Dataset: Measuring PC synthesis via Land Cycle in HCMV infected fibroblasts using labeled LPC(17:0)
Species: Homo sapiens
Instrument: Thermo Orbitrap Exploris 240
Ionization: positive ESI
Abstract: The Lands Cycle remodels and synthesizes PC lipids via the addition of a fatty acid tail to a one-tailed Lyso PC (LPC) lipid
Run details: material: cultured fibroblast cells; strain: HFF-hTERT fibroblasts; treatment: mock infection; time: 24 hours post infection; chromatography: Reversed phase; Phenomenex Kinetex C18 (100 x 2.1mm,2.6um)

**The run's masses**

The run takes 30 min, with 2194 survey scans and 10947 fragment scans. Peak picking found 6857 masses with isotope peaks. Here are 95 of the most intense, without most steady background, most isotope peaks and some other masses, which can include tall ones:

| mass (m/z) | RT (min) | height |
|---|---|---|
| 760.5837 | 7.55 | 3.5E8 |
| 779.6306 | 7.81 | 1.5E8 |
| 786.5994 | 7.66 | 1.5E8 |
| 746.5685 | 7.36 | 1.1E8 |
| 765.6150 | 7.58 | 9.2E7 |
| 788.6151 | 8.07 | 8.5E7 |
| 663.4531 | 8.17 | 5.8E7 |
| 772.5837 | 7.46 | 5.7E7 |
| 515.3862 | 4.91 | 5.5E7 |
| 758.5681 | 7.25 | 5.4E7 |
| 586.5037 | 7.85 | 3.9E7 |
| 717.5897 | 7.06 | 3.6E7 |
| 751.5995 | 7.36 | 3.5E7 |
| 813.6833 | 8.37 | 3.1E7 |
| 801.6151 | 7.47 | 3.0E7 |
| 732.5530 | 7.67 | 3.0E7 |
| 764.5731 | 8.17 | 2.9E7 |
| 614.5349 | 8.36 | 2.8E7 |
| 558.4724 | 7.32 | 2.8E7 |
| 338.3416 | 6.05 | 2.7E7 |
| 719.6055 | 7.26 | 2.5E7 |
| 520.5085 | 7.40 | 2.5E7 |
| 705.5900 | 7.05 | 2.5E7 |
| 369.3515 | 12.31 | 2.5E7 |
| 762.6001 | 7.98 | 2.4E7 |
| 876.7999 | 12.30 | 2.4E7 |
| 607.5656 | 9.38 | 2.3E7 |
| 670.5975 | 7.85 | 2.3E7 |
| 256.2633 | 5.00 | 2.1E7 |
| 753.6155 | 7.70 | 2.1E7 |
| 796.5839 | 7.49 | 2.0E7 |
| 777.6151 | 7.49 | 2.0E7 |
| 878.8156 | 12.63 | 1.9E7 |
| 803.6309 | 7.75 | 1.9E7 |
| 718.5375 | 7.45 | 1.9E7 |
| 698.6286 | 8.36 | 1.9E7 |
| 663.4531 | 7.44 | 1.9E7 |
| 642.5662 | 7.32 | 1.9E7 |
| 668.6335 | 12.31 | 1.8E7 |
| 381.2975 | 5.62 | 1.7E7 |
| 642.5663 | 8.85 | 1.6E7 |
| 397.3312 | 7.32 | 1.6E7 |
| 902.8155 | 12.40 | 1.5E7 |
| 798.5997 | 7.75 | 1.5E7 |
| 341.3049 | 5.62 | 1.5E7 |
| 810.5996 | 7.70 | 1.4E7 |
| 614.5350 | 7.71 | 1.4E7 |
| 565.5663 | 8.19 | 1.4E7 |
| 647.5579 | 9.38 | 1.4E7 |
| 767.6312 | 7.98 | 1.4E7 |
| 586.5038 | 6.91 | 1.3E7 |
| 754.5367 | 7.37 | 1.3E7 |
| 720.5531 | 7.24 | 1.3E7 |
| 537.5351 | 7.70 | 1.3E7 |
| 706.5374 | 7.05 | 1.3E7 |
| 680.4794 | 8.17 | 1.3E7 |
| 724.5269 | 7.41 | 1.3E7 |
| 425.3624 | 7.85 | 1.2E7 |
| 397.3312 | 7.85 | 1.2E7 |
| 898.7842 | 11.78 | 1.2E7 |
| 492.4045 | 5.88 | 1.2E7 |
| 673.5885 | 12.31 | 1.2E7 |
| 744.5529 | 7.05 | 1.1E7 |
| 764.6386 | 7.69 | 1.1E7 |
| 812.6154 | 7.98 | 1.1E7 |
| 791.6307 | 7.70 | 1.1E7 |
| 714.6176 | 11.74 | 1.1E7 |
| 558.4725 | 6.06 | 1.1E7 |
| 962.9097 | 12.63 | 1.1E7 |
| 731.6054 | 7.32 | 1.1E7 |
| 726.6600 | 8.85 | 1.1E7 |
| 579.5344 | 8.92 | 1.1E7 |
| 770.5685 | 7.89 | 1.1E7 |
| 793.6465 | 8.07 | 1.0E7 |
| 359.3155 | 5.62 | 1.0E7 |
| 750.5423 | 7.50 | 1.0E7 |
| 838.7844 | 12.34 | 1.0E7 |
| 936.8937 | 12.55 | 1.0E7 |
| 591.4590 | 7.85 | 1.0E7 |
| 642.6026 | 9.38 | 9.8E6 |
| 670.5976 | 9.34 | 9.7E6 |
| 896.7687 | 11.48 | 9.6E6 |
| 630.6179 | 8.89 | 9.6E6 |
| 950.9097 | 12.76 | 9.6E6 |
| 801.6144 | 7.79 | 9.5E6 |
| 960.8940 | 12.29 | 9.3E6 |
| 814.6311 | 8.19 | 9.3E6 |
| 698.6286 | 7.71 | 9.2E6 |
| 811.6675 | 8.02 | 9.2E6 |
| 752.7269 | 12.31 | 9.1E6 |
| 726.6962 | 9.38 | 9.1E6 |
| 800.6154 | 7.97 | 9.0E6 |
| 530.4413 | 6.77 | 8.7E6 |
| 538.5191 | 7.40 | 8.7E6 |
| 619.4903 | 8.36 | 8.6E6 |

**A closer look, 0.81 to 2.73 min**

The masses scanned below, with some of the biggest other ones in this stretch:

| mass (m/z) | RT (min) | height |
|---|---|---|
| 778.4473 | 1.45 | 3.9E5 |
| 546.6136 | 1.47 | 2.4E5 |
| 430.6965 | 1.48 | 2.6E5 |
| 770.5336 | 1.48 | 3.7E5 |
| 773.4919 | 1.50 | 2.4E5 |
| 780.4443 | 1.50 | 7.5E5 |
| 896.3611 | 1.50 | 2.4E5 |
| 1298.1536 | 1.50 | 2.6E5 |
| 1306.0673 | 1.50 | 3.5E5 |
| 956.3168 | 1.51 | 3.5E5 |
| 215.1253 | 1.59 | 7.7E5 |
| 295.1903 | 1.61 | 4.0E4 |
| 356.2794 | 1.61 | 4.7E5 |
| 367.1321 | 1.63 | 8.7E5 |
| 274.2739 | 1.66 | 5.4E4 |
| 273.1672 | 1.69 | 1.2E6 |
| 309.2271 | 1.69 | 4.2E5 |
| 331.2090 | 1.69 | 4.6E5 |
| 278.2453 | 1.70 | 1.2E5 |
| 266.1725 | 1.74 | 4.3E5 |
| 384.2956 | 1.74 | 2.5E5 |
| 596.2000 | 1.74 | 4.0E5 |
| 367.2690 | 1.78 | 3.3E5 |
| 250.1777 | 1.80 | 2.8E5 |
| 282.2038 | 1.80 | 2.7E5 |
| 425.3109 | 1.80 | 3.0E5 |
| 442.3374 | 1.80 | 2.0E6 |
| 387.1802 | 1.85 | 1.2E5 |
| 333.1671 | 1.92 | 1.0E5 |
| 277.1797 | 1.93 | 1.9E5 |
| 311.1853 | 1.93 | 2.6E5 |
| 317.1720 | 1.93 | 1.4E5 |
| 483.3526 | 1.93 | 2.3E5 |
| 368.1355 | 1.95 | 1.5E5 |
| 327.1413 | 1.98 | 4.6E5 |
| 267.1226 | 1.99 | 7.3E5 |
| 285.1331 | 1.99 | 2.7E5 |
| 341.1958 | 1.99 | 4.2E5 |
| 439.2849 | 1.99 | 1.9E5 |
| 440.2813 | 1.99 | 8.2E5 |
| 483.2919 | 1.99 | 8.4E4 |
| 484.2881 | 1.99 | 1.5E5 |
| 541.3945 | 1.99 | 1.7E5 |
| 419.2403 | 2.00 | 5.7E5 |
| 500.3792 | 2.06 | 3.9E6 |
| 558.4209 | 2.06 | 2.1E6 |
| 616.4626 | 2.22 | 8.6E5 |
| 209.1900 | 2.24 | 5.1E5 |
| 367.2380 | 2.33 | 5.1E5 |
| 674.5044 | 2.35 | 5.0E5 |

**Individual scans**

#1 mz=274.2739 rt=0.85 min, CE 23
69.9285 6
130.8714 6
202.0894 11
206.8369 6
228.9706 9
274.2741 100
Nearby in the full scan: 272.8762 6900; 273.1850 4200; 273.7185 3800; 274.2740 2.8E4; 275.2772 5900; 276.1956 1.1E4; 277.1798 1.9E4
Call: Best ion formula, uncertain: C16H36NO2+.

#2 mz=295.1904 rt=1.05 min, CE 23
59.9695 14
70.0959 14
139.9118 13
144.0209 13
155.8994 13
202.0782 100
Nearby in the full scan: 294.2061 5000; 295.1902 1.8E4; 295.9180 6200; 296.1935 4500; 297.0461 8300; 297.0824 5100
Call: Best ion formula, uncertain: C17H27O4+. This scan alone may not settle the call. Much of the strong signal is not assigned to this ion.

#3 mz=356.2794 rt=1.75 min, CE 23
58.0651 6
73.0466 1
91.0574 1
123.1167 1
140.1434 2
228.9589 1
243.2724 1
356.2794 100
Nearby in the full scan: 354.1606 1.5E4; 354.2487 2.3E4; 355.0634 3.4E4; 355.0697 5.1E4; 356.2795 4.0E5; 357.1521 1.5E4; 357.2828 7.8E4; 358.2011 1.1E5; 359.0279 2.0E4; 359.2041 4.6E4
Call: C20H38NO4+; most likely C20H37NO4 as [M+H]+. No structure assigned. Estimated probability 0.95. Class: Fatty Acyls.
Annotated peaks: 58.0651: C3H8N+ | 123.1167: C9H15+ | 140.1434: C9H18N+ | 356.2794: C20H38NO4+ (precursor)
Candidates for C20H37NO4 [M+H]+, with the chance of each: COC(=O)CCCCCCCCC(=O)OC1CC(C)(C)NC(C)(C)C1 (in silico): 0.11 | CCC(C)(CC(C)(C)C(=O)OC)C(=O)OC1CC(C)(C)NC(C)(C)C1: 0.03 | not listed: 0.86

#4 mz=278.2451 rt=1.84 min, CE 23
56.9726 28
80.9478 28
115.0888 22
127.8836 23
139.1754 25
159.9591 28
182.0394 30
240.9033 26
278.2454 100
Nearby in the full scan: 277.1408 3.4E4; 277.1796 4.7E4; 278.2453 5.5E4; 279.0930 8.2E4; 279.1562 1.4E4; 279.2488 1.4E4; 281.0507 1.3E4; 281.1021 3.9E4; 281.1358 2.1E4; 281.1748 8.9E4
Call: Best ion formula, uncertain: C16H33NNaO+. This ion alone may not settle the call.

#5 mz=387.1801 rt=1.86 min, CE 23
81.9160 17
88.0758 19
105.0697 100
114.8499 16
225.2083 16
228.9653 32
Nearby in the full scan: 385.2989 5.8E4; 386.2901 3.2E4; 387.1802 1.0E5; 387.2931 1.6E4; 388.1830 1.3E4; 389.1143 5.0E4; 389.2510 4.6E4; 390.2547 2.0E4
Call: Tentatively Cc1ccc(C2OC3COC(c4ccc(C)cc4)OC3C(C(O)CO)O2)cc1 (C22H26O6, [M+H]+). Estimated probability 0.65.
Annotated peaks: 105.0697: C8H9+
Candidates for C22H26O6 [M+H]+, with the chance of each: Cc1ccc(C2OC3COC(c4ccc(C)cc4)OC3C(C(O)CO)O2)cc1: 0.65 | not listed: 0.35

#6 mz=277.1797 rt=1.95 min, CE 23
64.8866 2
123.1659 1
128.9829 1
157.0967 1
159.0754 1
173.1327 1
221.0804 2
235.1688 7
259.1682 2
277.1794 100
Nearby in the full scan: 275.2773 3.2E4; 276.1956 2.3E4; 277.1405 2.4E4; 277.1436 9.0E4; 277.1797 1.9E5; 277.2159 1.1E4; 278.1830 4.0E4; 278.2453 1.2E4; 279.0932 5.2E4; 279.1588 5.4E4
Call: Ion formula C17H25O3+; adduct and structure open. Estimated probability 0.91.
Annotated peaks: 173.1327: C13H17+ | 235.1688: C15H23O2+ loss of C2H2O | 259.1682: C17H23O2+ loss of H2O | 277.1794: C17H25O3+ (precursor)
Candidates for C17H24O3 [M+H]+, with the chance of each: CCCC12CC3(C(C)=O)CC1(C(C)=O)CC3(C(C)=O)C2: 0.19 | CC(=O)OC1C(=O)C(=C(C)C)CC2(C)C1=CCCC2C: 0.03 | not listed: 0.78

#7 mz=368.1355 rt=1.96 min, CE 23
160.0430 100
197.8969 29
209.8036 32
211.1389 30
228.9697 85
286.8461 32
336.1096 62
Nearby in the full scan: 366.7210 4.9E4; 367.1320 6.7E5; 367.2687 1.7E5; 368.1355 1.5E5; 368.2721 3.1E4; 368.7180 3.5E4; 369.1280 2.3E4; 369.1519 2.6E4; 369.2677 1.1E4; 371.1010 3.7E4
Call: Ion formula C17H23N2O5S+; adduct and structure open. The selected precursor is its M+1 isotope peak.

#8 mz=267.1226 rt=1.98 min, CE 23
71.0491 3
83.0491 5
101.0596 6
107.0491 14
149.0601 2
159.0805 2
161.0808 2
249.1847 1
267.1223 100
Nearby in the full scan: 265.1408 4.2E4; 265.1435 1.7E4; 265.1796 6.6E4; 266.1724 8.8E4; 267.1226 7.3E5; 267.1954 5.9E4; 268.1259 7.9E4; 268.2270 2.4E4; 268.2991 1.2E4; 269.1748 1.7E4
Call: Ion formula C14H19O5+; adduct and structure open. Estimated probability 0.99.
Annotated peaks: 71.0491: C4H7O+ | 83.0491: C5H7O+ | 101.0596: C5H9O2+ | 107.0491: C7H7O+ | 149.0601: C9H9O2+ | 159.0805: C11H11O+ | 161.0808: C7H13O4+ | 267.1223: C14H19O5+ (precursor)

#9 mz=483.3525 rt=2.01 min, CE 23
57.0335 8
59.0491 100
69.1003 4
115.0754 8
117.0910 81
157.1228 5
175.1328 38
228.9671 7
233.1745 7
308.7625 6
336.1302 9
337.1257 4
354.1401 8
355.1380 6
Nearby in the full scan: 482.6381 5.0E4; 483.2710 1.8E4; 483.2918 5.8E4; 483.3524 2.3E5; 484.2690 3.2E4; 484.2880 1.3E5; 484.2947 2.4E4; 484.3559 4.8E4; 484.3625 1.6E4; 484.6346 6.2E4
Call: Formula C24H50O9, ion [M+H]+. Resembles PPG (8) (CC(O)COC(C)COC(C)COC(C)COC(C)COC(C)COC(C)COC(C)CO) but not peak for peak; possibly an isomer. (Organic oxygen compounds > Organooxygen compounds).
Annotated peaks: 57.0335: C3H5O+ | 59.0491: C3H7O+ | 115.0754: C6H11O2+ | 117.0910: C6H13O2+ | 175.1328: C9H19O3+ | 233.1745: C12H25O4+

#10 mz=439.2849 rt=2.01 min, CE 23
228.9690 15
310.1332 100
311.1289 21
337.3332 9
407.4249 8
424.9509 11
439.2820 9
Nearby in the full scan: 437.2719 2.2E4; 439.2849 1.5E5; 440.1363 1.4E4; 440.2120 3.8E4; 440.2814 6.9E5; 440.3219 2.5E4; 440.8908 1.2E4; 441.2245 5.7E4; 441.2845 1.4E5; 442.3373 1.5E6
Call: Tentative formulas, best first: C29H35N4+, score 0.11.

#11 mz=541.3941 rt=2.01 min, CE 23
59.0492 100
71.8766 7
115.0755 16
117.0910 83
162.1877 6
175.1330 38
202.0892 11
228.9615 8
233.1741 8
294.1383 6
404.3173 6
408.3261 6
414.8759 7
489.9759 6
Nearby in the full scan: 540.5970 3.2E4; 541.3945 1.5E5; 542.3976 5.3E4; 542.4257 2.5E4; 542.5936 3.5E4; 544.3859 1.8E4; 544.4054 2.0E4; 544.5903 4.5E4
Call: Tentative: PPG (9) (C27H56O10, [M+H]+), CC(O)COC(C)COC(C)COC(C)COC(C)COC(C)COC(C)COC(C)COC(C)CO, or a close isomer. (Organic oxygen compounds / Organooxygen compounds).
Annotated peaks: 59.0492: C3H7O+ | 115.0755: C6H11O2+ | 117.0910: C6H13O2+ | 175.1330: C9H19O3+ | 233.1741: C12H25O4+

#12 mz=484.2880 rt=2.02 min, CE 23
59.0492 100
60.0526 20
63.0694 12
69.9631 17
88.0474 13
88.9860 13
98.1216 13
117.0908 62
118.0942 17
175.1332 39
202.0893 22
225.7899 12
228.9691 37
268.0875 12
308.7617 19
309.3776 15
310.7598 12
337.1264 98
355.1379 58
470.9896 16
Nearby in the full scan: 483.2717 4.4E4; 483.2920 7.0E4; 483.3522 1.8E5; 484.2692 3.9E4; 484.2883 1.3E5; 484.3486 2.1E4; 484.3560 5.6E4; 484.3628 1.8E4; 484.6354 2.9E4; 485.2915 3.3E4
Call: No confident match or formula. The spectrum may be mixed.

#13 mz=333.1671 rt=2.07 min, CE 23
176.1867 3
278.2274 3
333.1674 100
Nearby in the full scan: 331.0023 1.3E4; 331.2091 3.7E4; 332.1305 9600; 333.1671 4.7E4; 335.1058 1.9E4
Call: Best ion formula, uncertain: C17H26NaO5+. This scan alone may not settle the call.

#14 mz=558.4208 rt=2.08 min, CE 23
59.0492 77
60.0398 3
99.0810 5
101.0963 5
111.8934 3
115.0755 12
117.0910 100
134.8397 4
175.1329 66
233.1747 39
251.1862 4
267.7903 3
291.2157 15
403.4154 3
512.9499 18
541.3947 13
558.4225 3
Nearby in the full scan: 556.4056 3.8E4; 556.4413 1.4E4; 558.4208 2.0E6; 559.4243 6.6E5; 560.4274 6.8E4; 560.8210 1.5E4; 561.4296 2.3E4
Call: Elutes with scan 11, and together they fit one molecule, C27H56O10, as [M+H]+ there and [M+NH4]+ here. Likely PPG (9), CC(O)COC(C)COC(C)COC(C)COC(C)COC(C)COC(C)COC(C)COC(C)CO (C27H56O10, [M+NH4]+). Estimated probability 0.87. Class: Organooxygen compounds.
Annotated peaks: 59.0492: C3H7O+ | 99.0810: C6H11O+ | 101.0963: C6H13O+ | 115.0755: C6H11O2+ | 117.0910: C6H13O2+ | 175.1329: C9H19O3+ | 233.1747: C12H25O4+ | 291.2157: C15H31O5+ | 541.3947: C27H57O10+ loss of NH3 | 558.4225: C27H60NO10+ (precursor)
Candidates for C27H56O10 [M+NH4]+, with the chance of each: PPG (9), CC(O)COC(C)COC(C)COC(C)COC(C)COC(C)COC(C)COC(C)COC(C)CO: 0.87 | not listed: 0.13

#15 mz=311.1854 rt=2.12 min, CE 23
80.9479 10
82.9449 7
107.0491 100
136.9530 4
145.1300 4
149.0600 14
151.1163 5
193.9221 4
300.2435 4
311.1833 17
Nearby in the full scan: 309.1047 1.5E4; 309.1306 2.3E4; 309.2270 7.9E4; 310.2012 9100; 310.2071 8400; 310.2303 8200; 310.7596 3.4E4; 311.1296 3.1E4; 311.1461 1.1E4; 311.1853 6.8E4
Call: Best ion formula, uncertain: C17H27O5+. This ion alone may not settle the call. Estimated probability 0.67. The spectrum may be mixed.
Annotated peaks: 107.0491: C7H7O+ | 149.0600: C9H9O2+ | 311.1833: C17H27O5+ (precursor)

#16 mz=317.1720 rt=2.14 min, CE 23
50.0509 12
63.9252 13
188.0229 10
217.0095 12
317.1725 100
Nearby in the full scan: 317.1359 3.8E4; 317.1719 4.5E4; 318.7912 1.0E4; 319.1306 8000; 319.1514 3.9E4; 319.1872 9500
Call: Best ion formula, uncertain: C17H26NaO4+. This scan alone may not settle the call.

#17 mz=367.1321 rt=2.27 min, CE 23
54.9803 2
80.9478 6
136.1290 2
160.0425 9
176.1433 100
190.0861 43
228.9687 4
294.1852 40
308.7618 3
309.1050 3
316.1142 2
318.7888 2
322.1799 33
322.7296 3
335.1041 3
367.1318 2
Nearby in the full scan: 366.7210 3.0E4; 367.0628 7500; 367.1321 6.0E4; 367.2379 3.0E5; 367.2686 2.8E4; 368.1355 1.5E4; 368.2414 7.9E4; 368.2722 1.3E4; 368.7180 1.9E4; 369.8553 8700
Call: Tentatively COC(=O)C(NC(=O)Cc1ccccc1)C1NC(C(=O)O)C(C)(C)S1 (C17H22N2O5S, [M+H]+). This scan alone may not settle the call. Estimated probability 0.70. The spectrum may be mixed.
Annotated peaks: 160.0425: C6H10NO2S+ | 176.1433: C12H18N+ | 190.0861: C11H12NO2+ | 367.1318: C17H23N2O5S+ (precursor)
Candidates for C17H22N2O5S [M+H]+, with the chance of each: COC(=O)C(NC(=O)Cc1ccccc1)C1NC(C(=O)O)C(C)(C)S1: 0.70 | not listed: 0.30

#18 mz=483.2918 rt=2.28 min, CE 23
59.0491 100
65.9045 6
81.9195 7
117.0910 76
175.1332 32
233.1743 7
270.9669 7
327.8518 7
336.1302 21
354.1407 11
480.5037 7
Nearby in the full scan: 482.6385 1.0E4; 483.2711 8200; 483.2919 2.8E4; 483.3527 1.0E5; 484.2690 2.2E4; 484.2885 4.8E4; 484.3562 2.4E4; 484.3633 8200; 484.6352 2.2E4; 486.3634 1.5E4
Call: Tentative formulas, best first: C24H44NaO8+, score 0.21. The spectrum may be mixed.

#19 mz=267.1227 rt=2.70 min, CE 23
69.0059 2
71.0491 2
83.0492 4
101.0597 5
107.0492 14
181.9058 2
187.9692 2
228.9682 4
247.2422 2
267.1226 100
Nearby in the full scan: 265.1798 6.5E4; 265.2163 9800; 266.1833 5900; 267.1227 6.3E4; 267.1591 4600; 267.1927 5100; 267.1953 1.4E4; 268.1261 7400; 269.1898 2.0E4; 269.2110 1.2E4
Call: C14H19O5+; most likely C14H18O5 as [M+H]+. No structure assigned. Estimated probability 0.73.
Annotated peaks: 71.0491: C4H7O+ | 83.0492: C5H7O+ | 101.0597: C5H9O2+ | 107.0492: C7H7O+ | 267.1226: C14H19O5+ (precursor)
Candidates for C14H18O5 [M+H]+, with the chance of each: COC1CC(O)C2OC(c3ccccc3)OCC2O1: 0.09 | Methyl 4,6-O-benzylidene-3-deoxy-a-glucopyranoside, COC1OC2COC(c3ccccc3)OC2CC1O: 0.08 | CC1OC2COC(c3ccccc3)OC2C(O)C1O: 0.05 | O=C(CCc1ccc(O)cc1)OCC1(CO)COC1 (in silico): 0.04 | [5-(hydroxymethyl)-2-phenyl-1,3-dioxan-5-yl]methyl acetate, CC(=O)OCC1(CO)COC(c2ccccc2)OC1 (in silico): 0.03 | not listed: 0.71

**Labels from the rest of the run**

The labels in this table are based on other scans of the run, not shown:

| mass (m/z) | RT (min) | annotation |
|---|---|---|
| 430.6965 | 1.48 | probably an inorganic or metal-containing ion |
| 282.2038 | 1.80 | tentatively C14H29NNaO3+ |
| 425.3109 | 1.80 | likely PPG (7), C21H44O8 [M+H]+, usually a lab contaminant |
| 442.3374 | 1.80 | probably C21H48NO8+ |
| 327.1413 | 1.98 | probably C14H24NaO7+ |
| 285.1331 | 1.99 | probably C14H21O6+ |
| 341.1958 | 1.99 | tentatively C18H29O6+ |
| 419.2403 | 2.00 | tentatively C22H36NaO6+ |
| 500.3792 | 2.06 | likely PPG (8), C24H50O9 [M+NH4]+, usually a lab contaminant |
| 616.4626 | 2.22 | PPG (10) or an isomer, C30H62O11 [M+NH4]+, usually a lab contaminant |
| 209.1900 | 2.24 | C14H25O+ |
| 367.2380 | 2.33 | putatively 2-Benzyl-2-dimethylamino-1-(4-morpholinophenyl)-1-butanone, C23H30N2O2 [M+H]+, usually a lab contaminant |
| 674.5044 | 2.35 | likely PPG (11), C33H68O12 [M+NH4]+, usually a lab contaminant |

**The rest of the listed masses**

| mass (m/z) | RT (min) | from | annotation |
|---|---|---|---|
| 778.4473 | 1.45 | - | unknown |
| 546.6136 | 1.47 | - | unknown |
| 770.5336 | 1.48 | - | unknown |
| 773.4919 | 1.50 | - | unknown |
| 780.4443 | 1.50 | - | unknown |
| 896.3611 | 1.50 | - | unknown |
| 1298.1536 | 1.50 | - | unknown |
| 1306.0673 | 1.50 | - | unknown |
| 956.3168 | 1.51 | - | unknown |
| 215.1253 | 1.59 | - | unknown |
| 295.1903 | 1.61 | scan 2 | tentatively C17H27O4+ (the spectrum may be mixed) |
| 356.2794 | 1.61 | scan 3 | probably C20H37NO4 [M+H]+ |
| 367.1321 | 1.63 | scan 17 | tentatively COC(=O)C(NC(=O)Cc1ccccc1)C1NC(C(=O)O)C(C)(C)S1, C17H22N2O5S [M+H]+ (the spectrum may be mixed) |
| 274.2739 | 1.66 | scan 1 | tentatively C16H36NO2+ |
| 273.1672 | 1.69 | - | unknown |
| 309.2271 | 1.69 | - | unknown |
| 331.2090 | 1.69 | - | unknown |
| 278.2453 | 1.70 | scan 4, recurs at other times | tentatively C16H33NNaO+ (perhaps background, or a peak's tail) |
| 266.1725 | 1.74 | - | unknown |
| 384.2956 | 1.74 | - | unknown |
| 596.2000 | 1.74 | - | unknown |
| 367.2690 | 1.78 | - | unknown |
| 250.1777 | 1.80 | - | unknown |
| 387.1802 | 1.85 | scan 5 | tentatively Cc1ccc(C2OC3COC(c4ccc(C)cc4)OC3C(C(O)CO)O2)cc1, C22H26O6 [M+H]+ |
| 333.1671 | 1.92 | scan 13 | tentatively C17H26NaO5+ |
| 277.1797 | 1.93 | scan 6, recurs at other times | C17H25O3+ (perhaps background, or a peak's tail) |
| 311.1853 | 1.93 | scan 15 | tentatively C17H27O5+ (the spectrum may be mixed) |
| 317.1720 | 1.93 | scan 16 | tentatively C17H26NaO4+ |
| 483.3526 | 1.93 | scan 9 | tentatively PPG (8) or an isomer, C24H50O9 [M+H]+, usually a lab contaminant |
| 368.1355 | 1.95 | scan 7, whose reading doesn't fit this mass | unknown |
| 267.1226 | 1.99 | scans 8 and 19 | probably C14H18O5 [M+H]+ |
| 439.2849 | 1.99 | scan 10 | unknown |
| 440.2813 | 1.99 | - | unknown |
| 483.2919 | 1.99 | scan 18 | unknown |
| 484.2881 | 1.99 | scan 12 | unknown |
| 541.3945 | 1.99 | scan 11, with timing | probably [M+H]+ of the molecule that gives 558.4209 (likely PPG (9)), usually a lab contaminant |
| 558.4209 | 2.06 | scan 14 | likely PPG (9), C27H56O10 [M+NH4]+, usually a lab contaminant |

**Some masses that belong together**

- At 2.06 min, 2 masses probably come from one molecule, likely PPG (9) (C27H56O10), usually a lab contaminant: 558.4209 [M+NH4]+ and 541.3945 [M+H]+.